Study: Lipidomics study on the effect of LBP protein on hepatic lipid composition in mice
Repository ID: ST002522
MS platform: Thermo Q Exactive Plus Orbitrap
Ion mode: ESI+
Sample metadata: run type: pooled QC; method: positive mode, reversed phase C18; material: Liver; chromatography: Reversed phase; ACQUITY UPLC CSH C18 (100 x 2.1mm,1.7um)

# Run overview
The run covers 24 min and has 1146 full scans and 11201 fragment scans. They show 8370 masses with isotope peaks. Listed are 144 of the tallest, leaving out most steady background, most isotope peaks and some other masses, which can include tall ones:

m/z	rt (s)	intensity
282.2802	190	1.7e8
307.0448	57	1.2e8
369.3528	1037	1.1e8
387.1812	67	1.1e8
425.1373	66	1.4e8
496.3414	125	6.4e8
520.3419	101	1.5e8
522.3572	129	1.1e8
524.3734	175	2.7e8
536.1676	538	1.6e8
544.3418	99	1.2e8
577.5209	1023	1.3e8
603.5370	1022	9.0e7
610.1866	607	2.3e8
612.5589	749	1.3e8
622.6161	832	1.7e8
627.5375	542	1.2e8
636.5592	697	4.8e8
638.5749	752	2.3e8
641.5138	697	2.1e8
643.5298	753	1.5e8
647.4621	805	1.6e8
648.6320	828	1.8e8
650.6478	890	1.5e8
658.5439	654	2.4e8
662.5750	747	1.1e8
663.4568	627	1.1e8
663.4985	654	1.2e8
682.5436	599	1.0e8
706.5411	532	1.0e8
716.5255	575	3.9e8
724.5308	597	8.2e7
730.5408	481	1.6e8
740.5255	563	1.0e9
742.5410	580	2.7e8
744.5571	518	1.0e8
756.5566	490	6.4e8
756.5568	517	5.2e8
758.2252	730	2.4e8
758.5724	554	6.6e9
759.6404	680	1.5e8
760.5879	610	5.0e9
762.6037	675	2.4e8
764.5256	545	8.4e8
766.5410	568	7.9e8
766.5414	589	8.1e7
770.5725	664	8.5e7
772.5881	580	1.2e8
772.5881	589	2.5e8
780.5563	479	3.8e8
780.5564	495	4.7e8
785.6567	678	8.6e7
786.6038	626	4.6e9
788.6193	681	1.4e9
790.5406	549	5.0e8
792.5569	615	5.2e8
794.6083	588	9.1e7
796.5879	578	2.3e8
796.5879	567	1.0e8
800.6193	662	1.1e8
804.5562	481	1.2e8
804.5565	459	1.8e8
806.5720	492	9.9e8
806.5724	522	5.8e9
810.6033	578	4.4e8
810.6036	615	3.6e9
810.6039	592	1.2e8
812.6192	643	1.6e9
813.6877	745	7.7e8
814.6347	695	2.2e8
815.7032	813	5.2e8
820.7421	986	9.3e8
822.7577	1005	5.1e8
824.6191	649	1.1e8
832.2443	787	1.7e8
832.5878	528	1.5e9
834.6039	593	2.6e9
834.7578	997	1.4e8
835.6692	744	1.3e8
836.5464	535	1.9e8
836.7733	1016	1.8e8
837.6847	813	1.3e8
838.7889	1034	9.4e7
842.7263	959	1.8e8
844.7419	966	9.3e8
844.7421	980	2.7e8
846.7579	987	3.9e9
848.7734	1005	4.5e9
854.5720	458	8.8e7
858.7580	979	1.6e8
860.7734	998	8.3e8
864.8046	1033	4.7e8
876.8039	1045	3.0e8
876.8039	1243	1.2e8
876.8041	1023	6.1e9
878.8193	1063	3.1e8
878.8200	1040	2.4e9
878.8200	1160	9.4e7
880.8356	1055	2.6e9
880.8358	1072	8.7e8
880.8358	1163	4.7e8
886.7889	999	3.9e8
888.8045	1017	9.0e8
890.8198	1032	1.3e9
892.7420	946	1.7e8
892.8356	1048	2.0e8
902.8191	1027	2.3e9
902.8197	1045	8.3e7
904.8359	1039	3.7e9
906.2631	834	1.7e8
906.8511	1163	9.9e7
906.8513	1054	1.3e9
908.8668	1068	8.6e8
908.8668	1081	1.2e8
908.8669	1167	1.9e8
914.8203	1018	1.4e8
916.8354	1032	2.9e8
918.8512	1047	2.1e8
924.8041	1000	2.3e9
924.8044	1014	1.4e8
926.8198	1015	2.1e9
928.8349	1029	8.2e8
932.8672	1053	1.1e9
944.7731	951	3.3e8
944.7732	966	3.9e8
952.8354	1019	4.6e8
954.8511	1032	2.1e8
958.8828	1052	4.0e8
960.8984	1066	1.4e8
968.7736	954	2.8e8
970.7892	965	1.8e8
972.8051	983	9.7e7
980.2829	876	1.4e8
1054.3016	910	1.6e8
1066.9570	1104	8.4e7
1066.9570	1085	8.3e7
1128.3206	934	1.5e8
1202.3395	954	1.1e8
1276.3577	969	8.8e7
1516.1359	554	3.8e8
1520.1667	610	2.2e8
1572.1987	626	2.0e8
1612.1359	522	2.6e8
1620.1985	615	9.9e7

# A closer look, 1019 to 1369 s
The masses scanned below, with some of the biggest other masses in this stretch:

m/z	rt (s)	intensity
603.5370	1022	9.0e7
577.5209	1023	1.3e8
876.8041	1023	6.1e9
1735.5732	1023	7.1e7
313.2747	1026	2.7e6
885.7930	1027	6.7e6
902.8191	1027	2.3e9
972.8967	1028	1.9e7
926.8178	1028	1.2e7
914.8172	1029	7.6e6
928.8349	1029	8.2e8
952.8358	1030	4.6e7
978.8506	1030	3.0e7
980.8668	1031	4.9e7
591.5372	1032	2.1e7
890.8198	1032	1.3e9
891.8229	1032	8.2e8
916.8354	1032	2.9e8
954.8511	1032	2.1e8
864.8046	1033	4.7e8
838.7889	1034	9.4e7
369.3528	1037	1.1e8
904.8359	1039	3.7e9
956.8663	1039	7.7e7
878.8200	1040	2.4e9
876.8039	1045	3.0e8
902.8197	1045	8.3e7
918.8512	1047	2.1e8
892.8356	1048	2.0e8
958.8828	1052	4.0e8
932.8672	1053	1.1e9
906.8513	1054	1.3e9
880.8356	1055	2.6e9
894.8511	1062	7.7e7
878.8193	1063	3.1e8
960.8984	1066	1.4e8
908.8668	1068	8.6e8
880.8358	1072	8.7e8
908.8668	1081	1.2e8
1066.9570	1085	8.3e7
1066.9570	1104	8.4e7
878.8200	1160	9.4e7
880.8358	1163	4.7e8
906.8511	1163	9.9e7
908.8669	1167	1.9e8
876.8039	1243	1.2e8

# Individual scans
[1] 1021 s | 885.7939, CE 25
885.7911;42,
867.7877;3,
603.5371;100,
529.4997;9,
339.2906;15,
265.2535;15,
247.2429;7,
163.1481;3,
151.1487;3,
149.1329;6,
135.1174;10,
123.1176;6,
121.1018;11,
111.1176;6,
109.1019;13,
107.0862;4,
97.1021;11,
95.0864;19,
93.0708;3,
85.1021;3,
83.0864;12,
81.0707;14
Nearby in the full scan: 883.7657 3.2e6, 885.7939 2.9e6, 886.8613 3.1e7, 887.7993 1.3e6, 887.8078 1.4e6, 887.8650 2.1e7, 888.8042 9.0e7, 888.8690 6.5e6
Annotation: Ion C57H105O6+, likely [M+H]+ of C57H104O6; structure open. Estimated probability 0.95. Likely class: Glycerolipids.
Peak formulas, by exact mass:
- 81.0707: C6H9+
- 83.0864: C6H11+
- 95.0864: C7H11+
- 97.1021: C7H13+
- 109.1019: C8H13+
- 111.1176: C8H15+
- 121.1018: C9H13+
- 123.1176: C9H15+
- 135.1174: C10H15+
- 149.1329: C11H17+
- 247.2429: C18H31+
- 339.2906: C21H39O3+
- 603.5371: C39H71O4+
- 885.7911: C57H105O6+ precursor

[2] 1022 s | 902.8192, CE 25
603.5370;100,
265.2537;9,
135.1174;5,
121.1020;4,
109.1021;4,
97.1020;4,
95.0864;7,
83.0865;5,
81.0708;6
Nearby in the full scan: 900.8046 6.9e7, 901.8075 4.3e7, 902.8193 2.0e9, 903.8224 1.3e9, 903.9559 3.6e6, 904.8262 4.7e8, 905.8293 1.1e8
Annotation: Elutes with scan 1, and the two masses fit one molecule, C57H104O6, as [M+H]+ there and [M+NH4]+ here. triacylglycerol; TG 54:3; C57H104O6; [M+NH4]+.
Peak formulas, by exact mass:
- 81.0708: C6H9+
- 83.0865: C6H11+
- 95.0864: C7H11+
- 121.1020: C9H13+
- 135.1174: C10H15+
- 265.2537: C18H33O+
- 603.5370: C39H71O4+

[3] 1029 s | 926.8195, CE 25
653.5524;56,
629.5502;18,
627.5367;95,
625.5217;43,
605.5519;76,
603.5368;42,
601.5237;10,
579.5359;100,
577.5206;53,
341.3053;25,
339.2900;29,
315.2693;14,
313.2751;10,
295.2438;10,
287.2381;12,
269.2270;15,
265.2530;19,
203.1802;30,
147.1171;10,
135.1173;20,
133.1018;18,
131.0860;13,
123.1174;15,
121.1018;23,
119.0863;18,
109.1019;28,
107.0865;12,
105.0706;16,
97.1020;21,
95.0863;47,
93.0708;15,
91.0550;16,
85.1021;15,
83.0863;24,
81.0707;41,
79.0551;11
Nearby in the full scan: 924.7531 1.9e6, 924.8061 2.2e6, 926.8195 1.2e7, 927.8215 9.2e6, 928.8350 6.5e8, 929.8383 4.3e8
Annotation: [M+NH4]+ of TG 56:5, C59H104O6 (rule-based lipid annotation). Only the total of carbons and double bonds is known.
Peak formulas, by exact mass:
- 79.0551: C6H7+
- 81.0707: C6H9+
- 83.0863: C6H11+
- 85.1021: C6H13+
- 91.0550: C7H7+
- 93.0708: C7H9+
- 95.0863: C7H11+
- 97.1020: C7H13+
- 105.0706: C8H9+
- 107.0865: C8H11+
- 109.1019: C8H13+
- 119.0863: C9H11+
- 121.1018: C9H13+
- 123.1174: C9H15+
- 131.0860: C10H11+
- 133.1018: C10H13+
- 135.1173: C10H15+
- 147.1171: C11H15+
- 203.1802: C15H23+
- 287.2381: C20H31O+
- 295.2438: C22H31+
- 313.2751: C19H37O3+
- 601.5237: C39H69O4+
- 625.5217: C41H69O4+

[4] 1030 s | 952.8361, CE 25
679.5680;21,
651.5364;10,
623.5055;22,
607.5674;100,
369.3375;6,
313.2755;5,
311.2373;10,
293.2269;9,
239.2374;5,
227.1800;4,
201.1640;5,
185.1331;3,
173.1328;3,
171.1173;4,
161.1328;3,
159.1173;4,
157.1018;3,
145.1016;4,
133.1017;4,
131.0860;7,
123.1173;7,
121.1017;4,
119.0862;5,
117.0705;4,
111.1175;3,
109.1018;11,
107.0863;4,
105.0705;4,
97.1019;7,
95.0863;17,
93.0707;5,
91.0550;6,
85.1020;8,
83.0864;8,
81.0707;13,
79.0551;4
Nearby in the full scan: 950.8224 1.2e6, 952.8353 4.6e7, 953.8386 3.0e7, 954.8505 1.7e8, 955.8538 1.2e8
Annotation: Lipid: TG 58:6 (C61H106O6, [M+NH4]+). Sum composition; the individual chains are not resolved.
Peak formulas, by exact mass:
- 79.0551: C6H7+
- 81.0707: C6H9+
- 83.0864: C6H11+
- 85.1020: C6H13+
- 91.0550: C7H7+
- 93.0707: C7H9+
- 95.0863: C7H11+
- 97.1019: C7H13+
- 105.0705: C8H9+
- 109.1018: C8H13+
- 117.0705: C9H9+
- 119.0862: C9H11+
- 121.1017: C9H13+
- 123.1173: C9H15+
- 131.0860: C10H11+
- 133.1017: C10H13+
- 145.1016: C11H13+
- 159.1173: C12H15+
- 313.2755: C19H37O3+

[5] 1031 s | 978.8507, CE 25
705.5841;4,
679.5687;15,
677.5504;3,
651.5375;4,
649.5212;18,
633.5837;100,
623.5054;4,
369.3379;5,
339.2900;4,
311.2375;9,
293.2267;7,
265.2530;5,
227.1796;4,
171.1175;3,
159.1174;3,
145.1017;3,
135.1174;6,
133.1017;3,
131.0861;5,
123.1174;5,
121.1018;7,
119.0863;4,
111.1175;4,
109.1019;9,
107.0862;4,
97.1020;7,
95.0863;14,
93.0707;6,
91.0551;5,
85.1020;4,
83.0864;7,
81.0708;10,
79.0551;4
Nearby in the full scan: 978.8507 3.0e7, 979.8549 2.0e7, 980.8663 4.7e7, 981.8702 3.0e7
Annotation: Level 3: TG 60:7 | C63H108O6 | [M+NH4]+. Sum composition; the individual chains are not resolved.
Peak formulas, by exact mass:
- 81.0708: C6H9+
- 83.0864: C6H11+
- 91.0551: C7H7+
- 93.0707: C7H9+
- 95.0863: C7H11+
- 97.1020: C7H13+
- 107.0862: C8H11+
- 109.1019: C8H13+
- 121.1018: C9H13+
- 123.1174: C9H15+
- 131.0861: C10H11+
- 135.1174: C10H15+
- 369.3379: C23H45O3+
- 679.5687: C45H75O4+

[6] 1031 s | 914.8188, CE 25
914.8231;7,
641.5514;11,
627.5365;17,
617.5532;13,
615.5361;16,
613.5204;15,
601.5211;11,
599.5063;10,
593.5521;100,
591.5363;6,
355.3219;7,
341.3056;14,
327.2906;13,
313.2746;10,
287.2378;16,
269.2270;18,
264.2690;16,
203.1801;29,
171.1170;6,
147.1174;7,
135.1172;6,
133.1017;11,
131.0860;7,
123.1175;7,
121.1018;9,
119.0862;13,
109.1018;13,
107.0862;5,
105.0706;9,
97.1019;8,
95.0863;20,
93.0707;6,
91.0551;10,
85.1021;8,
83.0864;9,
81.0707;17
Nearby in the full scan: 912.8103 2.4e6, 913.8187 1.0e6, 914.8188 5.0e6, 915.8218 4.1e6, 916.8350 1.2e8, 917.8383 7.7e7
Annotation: The ion is C56H109NNaO6+. This ion alone may not settle the call. Estimated probability 0.93.
Peak formulas, by exact mass:
- 81.0707: C6H9+
- 83.0864: C6H11+
- 85.1021: C6H13+
- 91.0551: C7H7+
- 93.0707: C7H9+
- 95.0863: C7H11+
- 97.1019: C7H13+
- 105.0706: C8H9+
- 107.0862: C8H11+
- 109.1018: C8H13+
- 119.0862: C9H11+
- 121.1018: C9H13+
- 123.1175: C9H15+
- 131.0860: C10H11+
- 133.1017: C10H13+
- 135.1172: C10H15+
- 147.1174: C11H15+
- 203.1801: C15H23+
- 264.2690: C16H35NNa+
- 287.2378: C18H32NaO+
- 327.2906: C20H39O3+
- 591.5363: C36H72NaO4+
- 593.5521: C36H74NaO4+
- 599.5063: C37H68NaO4+
- 601.5211: C37H70NaO4+
- 613.5204: C38H70NaO4+
- 615.5361: C38H72NaO4+
- 627.5365: C39H72NaO4+
- 641.5514: C40H74NaO4+
- 914.8231: C56H109NNaO6+ precursor

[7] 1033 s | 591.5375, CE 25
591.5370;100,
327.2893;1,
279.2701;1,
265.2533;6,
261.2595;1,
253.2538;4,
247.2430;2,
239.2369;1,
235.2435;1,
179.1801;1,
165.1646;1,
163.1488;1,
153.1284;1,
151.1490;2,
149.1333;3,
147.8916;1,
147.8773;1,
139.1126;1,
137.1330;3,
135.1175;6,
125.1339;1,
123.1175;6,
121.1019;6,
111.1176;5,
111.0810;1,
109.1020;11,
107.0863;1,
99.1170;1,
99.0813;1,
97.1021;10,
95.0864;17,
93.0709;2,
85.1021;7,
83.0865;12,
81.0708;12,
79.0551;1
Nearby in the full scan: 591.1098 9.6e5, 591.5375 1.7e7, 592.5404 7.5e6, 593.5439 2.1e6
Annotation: The ion is C38H71O4+. Estimated probability 1.00. Likely class: Glycerolipids.
Peak formulas, by exact mass:
- 79.0551: C6H7+
- 81.0708: C6H9+
- 83.0865: C6H11+
- 85.1021: C6H13+
- 93.0709: C7H9+
- 95.0864: C7H11+
- 97.1021: C7H13+
- 107.0863: C8H11+
- 109.1020: C8H13+
- 111.0810: C7H11O+
- 111.1176: C8H15+
- 121.1019: C9H13+
- 123.1175: C9H15+
- 125.1339: C9H17+
- 135.1175: C10H15+
- 137.1330: C10H17+
- 149.1333: C11H17+
- 151.1490: C11H19+
- 153.1284: C10H17O+
- 163.1488: C12H19+
- 165.1646: C12H21+
- 235.2435: C17H31+
- 247.2430: C18H31+
- 253.2538: C17H33O+
- 279.2701: C19H35O+
- 591.5370: C38H71O4+ precursor

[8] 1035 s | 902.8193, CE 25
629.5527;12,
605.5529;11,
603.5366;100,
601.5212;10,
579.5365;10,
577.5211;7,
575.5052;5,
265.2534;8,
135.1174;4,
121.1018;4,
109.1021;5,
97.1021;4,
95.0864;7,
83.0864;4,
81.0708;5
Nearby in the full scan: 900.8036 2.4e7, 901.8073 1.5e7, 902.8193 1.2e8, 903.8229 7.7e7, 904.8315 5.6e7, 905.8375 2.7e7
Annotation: This mass peaks at the same time as that of scan 1, and the two masses fit one molecule, C57H104O6, as [M+H]+ there and [M+NH4]+ here. [M+NH4]+ of TG 54:3, C57H104O6 (rule-based lipid annotation).
Peak formulas, by exact mass:
- 81.0708: C6H9+
- 95.0864: C7H11+
- 97.1021: C7H13+
- 109.1021: C8H13+
- 121.1018: C9H13+
- 135.1174: C10H15+
- 577.5211: C37H69O4+
- 601.5212: C39H69O4+
- 605.5529: C39H73O4+
- 629.5527: C41H73O4+

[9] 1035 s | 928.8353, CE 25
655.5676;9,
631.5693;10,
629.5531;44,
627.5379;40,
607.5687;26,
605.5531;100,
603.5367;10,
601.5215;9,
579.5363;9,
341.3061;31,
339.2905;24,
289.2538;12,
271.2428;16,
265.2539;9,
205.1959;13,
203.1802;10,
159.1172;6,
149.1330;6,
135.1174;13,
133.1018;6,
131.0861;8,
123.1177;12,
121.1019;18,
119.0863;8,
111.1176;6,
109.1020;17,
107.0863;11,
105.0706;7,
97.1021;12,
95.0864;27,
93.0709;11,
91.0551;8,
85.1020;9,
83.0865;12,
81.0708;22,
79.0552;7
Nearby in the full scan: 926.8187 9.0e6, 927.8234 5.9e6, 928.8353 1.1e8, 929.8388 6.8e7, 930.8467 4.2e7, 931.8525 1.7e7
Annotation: triacylglycerol; TG 56:4; C59H106O6; [M+NH4]+.
Peak formulas, by exact mass:
- 79.0552: C6H7+
- 81.0708: C6H9+
- 83.0865: C6H11+
- 85.1020: C6H13+
- 91.0551: C7H7+
- 93.0709: C7H9+
- 95.0864: C7H11+
- 97.1021: C7H13+
- 105.0706: C8H9+
- 107.0863: C8H11+
- 109.1020: C8H13+
- 111.1176: C8H15+
- 119.0863: C9H11+
- 121.1019: C9H13+
- 123.1177: C9H15+
- 131.0861: C10H11+
- 133.1018: C10H13+
- 135.1174: C10H15+
- 149.1330: C11H17+
- 159.1172: C12H15+
- 203.1802: C15H23+
- 205.1959: C15H25+
- 265.2539: C18H33O+
- 289.2538: C20H33O+
- 601.5215: C39H69O4+
- 605.5531: C39H73O4+
- 607.5687: C39H75O4+
- 627.5379: C41H71O4+
- 629.5531: C41H73O4+
- 631.5693: C41H75O4+

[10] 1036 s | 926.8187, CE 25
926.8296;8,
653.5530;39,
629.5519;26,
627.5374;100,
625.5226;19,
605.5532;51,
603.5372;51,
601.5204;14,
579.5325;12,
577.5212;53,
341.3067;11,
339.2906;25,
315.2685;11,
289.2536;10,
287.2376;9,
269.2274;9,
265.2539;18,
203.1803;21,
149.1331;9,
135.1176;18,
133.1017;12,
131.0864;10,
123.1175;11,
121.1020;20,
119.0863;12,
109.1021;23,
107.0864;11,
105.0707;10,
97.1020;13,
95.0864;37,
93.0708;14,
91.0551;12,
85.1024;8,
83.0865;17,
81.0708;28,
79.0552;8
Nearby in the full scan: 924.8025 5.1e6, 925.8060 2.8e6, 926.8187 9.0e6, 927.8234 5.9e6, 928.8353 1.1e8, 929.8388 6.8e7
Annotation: Tentative composition C59H108NO6+.
Peak formulas, by exact mass:
- 79.0552: C6H7+
- 81.0708: C6H9+
- 83.0865: C6H11+
- 85.1024: C6H13+
- 91.0551: C7H7+
- 93.0708: C7H9+
- 95.0864: C7H11+
- 97.1020: C7H13+
- 105.0707: C8H9+
- 107.0864: C8H11+
- 109.1021: C8H13+
- 119.0863: C9H11+
- 121.1020: C9H13+
- 123.1175: C9H15+
- 131.0864: C10H11+
- 133.1017: C10H13+
- 135.1176: C10H15+
- 149.1331: C11H17+
- 203.1803: C15H23+
- 265.2539: C18H33O+
- 269.2274: C20H29+
- 289.2536: C20H33O+
- 339.2906: C21H39O3+
- 341.3067: C21H41O3+
- 577.5212: C37H69O4+
- 603.5372: C39H71O4+
- 605.5532: C39H73O4+
- 625.5226: C41H69O4+
- 627.5374: C41H71O4+
- 653.5530: C43H73O4+
- 926.8296: C59H108NO6+ precursor

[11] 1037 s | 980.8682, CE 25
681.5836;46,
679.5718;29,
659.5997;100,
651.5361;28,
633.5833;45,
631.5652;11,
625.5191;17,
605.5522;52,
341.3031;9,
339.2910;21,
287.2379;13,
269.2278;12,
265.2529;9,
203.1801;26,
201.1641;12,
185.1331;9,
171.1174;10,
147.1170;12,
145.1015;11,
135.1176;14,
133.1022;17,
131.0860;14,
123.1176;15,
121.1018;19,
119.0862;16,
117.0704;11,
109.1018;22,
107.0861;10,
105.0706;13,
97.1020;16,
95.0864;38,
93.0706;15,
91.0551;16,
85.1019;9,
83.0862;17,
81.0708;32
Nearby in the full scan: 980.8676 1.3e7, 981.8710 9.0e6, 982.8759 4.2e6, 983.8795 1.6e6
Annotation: Tentative composition C63H114NO6+.
Peak formulas, by exact mass:
- 81.0708: C6H9+
- 83.0862: C6H11+
- 85.1019: C6H13+
- 91.0551: C7H7+
- 93.0706: C7H9+
- 95.0864: C7H11+
- 97.1020: C7H13+
- 105.0706: C8H9+
- 107.0861: C8H11+
- 109.1018: C8H13+
- 117.0704: C9H9+
- 119.0862: C9H11+
- 121.1018: C9H13+
- 123.1176: C9H15+
- 131.0860: C10H11+
- 133.1022: C10H13+
- 135.1176: C10H15+
- 145.1015: C11H13+
- 147.1170: C11H15+
- 171.1174: C13H15+
- 185.1331: C14H17+
- 203.1801: C15H23+
- 269.2278: C20H29+
- 339.2910: C21H39O3+
- 659.5997: C43H79O4+
- 679.5718: C45H75O4+

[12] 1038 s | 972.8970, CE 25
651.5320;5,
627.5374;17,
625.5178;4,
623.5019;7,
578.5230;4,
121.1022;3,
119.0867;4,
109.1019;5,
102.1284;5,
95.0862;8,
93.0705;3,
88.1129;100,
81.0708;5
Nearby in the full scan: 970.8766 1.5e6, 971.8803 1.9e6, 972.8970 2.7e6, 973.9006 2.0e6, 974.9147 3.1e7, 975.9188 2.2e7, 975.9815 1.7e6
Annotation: Low-mass fragments fit 109.1019 C8H13+, 95.0862 C7H11+, 88.1129 C5H14N+. No formula scored well. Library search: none.

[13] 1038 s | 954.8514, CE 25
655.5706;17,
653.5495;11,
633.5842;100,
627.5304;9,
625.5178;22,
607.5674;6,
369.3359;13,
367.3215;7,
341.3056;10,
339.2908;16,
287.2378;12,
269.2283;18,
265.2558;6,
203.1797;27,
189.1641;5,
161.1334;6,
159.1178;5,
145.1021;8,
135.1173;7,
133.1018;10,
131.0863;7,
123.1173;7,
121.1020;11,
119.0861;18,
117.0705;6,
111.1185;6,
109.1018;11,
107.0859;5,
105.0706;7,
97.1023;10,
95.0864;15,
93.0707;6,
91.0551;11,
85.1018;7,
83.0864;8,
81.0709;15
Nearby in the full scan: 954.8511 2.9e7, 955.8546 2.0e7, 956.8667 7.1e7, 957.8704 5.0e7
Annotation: Ion C61H112NO6+, likely [M+NH4]+ of C61H108O6; structure open. Estimated probability 0.99. Likely class: Glycerolipids.
Peak formulas, by exact mass:
- 81.0709: C6H9+
- 83.0864: C6H11+
- 85.1018: C6H13+
- 91.0551: C7H7+
- 93.0707: C7H9+
- 95.0864: C7H11+
- 97.1023: C7H13+
- 105.0706: C8H9+
- 107.0859: C8H11+
- 109.1018: C8H13+
- 111.1185: C8H15+
- 117.0705: C9H9+
- 119.0861: C9H11+
- 121.1020: C9H13+
- 123.1173: C9H15+
- 131.0863: C10H11+
- 133.1018: C10H13+
- 135.1173: C10H15+
- 145.1021: C11H13+
- 159.1178: C12H15+
- 161.1334: C12H17+
- 265.2558: C18H33O+
- 269.2283: C20H29+
- 339.2908: C21H39O3+
- 633.5842: C41H77O4+
- 655.5706: C43H75O4+

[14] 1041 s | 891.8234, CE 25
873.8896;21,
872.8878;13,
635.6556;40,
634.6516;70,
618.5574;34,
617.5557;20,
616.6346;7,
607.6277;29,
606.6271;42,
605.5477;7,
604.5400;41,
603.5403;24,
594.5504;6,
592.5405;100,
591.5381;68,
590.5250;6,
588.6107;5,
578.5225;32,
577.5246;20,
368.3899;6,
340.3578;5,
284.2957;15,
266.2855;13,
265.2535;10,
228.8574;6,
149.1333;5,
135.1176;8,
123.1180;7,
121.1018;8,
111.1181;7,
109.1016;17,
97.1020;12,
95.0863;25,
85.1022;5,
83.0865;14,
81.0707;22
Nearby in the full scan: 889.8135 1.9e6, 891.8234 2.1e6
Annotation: The ion is C56H108NO6+. What was isolated is the M+1 isotope of that ion.

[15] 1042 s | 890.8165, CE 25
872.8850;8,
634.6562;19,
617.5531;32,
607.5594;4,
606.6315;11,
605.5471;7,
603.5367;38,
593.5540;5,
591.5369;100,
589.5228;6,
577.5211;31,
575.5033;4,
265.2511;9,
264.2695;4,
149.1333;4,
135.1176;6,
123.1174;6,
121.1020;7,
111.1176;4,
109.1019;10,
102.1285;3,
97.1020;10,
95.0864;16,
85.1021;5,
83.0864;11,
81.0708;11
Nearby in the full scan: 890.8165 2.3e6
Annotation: Lipid: TG 53:2 (C56H104O6, [M+NH4]+).
Peak formulas, by exact mass:
- 81.0708: C6H9+
- 83.0864: C6H11+
- 85.1021: C6H13+
- 95.0864: C7H11+
- 97.1020: C7H13+
- 109.1019: C8H13+
- 111.1176: C8H15+
- 121.1020: C9H13+
- 123.1174: C9H15+
- 135.1176: C10H15+
- 589.5228: C38H69O4+
- 591.5369: C38H71O4+
- 593.5540: C38H73O4+
- 617.5531: C40H73O4+
- 634.6562: C42H84NO2+

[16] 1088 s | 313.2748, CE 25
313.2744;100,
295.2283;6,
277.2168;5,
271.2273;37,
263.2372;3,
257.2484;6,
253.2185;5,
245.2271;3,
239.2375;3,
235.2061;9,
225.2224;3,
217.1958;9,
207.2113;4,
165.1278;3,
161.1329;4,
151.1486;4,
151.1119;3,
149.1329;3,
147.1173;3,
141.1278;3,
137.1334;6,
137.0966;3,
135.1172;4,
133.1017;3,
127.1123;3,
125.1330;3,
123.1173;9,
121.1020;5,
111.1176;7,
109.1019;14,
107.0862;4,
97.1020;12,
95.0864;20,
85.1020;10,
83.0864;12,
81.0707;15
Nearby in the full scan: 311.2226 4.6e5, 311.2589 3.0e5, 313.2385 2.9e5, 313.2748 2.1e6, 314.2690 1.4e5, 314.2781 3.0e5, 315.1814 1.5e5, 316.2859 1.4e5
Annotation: Low-mass fragments fit 151.1486 C11H19+, 137.1334 C10H17+, 125.1330 C9H17+, 123.1173 C9H15+, 111.1176 C8H15+, 109.1019 C8H13+, 107.0862 C8H11+, 97.1020 C7H13+, 95.0864 C7H11+, 85.1020 C6H13+, 83.0864 C6H11+, 81.0707 C6H9+. No formula scored well. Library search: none.

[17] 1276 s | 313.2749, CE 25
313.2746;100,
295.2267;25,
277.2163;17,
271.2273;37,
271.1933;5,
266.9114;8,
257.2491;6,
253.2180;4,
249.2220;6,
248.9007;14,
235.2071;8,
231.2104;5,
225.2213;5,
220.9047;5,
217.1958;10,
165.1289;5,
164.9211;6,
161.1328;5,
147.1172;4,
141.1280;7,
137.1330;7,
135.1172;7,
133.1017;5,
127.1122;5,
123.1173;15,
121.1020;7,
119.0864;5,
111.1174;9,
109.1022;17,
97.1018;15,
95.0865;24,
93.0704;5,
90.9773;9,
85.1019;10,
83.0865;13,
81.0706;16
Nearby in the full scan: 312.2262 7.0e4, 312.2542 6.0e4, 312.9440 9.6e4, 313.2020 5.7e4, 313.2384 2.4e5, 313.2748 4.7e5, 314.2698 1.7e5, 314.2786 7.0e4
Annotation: The ion is C19H37O3+. May be an in-source fragment. Estimated probability 0.99.
Peak formulas, by exact mass:
- 81.0706: C6H9+
- 83.0865: C6H11+
- 85.1019: C6H13+
- 93.0704: C7H9+
- 95.0865: C7H11+
- 97.1018: C7H13+
- 109.1022: C8H13+
- 111.1174: C8H15+
- 119.0864: C9H11+
- 121.1020: C9H13+
- 123.1173: C9H15+ (C10H22O3 lost)
- 127.1122: C8H15O+ (C11H22O2 lost)
- 133.1017: C10H13+
- 135.1172: C10H15+
- 137.1330: C10H17+ (C9H20O3 lost)
- 141.1280: C9H17O+ (C10H20O2 lost)
- 147.1172: C11H15+
- 165.1289: C11H17O+
- 217.1958: C16H25+
- 235.2071: C16H27O+
- 253.2180: C16H29O2+ (C3H8O lost)
- 257.2491: C16H33O2+ (C3H4O lost)
- 313.2746: C19H37O3+ precursor

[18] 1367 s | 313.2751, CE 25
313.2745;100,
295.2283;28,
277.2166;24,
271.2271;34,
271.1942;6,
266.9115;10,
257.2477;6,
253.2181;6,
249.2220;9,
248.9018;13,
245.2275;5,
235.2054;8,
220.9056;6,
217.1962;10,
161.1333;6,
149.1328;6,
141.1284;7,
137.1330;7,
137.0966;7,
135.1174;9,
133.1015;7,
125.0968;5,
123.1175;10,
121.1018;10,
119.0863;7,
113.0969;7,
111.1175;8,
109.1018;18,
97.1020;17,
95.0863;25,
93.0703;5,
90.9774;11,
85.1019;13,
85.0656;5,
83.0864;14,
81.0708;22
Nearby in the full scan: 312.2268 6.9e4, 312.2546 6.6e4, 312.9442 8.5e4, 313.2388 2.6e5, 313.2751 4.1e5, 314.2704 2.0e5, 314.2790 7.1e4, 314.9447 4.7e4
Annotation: The ion is C19H37O3+. May be an in-source fragment. Estimated probability 0.99. The spectrum may be mixed.
Peak formulas, by exact mass:
- 81.0708: C6H9+
- 83.0864: C6H11+
- 85.0656: C5H9O+
- 85.1019: C6H13+
- 93.0703: C7H9+
- 95.0863: C7H11+
- 97.1020: C7H13+
- 109.1018: C8H13+
- 111.1175: C8H15+
- 113.0969: C7H13O+
- 119.0863: C9H11+
- 121.1018: C9H13+
- 123.1175: C9H15+ (C10H22O3 lost)
- 125.0968: C8H13O+ (C11H24O2 lost)
- 133.1015: C10H13+
- 135.1174: C10H15+
- 137.0966: C9H13O+
- 137.1330: C10H17+ (C9H20O3 lost)
- 141.1284: C9H17O+ (C10H20O2 lost)
- 149.1328: C11H17+
- 161.1333: C12H17+
- 217.1962: C16H25+
- 245.2275: C18H29+
- 253.2181: C16H29O2+ (C3H8O lost)
- 313.2745: C19H37O3+ precursor

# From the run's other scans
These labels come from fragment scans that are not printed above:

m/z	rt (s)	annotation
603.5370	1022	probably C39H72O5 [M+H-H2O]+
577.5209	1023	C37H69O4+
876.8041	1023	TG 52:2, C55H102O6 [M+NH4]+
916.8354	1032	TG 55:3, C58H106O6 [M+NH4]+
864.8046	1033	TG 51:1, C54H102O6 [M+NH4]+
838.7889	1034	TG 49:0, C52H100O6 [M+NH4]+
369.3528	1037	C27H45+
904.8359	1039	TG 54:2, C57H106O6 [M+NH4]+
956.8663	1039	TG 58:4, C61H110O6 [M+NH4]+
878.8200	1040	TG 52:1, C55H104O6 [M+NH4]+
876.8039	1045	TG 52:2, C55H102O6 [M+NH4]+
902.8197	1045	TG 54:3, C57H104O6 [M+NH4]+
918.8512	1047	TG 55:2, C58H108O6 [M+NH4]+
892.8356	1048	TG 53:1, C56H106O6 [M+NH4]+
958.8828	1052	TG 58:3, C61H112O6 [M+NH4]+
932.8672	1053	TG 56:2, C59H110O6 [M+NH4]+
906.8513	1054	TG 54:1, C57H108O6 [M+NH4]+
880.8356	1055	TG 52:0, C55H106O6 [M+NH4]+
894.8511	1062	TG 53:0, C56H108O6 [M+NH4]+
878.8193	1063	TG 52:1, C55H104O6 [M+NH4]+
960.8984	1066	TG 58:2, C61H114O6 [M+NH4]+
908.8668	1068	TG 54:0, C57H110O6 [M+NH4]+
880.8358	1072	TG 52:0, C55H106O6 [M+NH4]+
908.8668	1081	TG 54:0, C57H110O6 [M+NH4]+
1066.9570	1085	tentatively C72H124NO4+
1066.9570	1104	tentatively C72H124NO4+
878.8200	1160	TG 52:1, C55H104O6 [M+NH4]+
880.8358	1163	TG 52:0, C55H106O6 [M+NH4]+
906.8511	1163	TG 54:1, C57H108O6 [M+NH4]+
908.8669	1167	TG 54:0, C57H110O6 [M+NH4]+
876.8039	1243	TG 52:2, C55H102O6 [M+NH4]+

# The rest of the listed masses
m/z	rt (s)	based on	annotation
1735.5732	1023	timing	probably [2M+NH4]+ of the molecule that gives 876.8041 (TG 52:2)
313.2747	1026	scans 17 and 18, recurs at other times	C19H37O3+ (perhaps background, or a peak's tail)
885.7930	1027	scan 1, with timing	probably [M+H]+ of the molecule that gives 902.8191 (TG 54:3)
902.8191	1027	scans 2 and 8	TG 54:3, C57H104O6 [M+NH4]+
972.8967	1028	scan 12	no label
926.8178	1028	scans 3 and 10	TG 56:5, C59H104O6 [M+NH4]+
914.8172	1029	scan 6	probably C56H109NNaO6+
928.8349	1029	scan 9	TG 56:4, C59H106O6 [M+NH4]+
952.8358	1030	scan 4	TG 58:6, C61H106O6 [M+NH4]+
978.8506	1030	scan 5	TG 60:7, C63H108O6 [M+NH4]+
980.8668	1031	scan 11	tentatively C63H114NO6+
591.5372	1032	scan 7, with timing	C38H71O4+, probably an in-source fragment of the molecule that gives 890.8198 (TG 53:2)
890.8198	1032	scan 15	TG 53:2, C56H104O6 [M+NH4]+
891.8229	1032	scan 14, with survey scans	probably an isotope peak of 890.8198
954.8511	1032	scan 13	probably C61H108O6 [M+NH4]+

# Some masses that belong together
- At 1023 s, 2 masses probably come from one molecule, TG 52:2 (C55H102O6): 876.8041 [M+NH4]+ and 1735.5732 [2M+NH4]+.
- At 1027 s, 2 masses probably come from one molecule, TG 54:3 (C57H104O6): 902.8191 [M+NH4]+ and 885.7930 [M+H]+.
- At 1032 s, 2 masses probably come from one molecule, TG 53:2 (C56H104O6): 890.8198 [M+NH4]+ and 591.5372 fragment.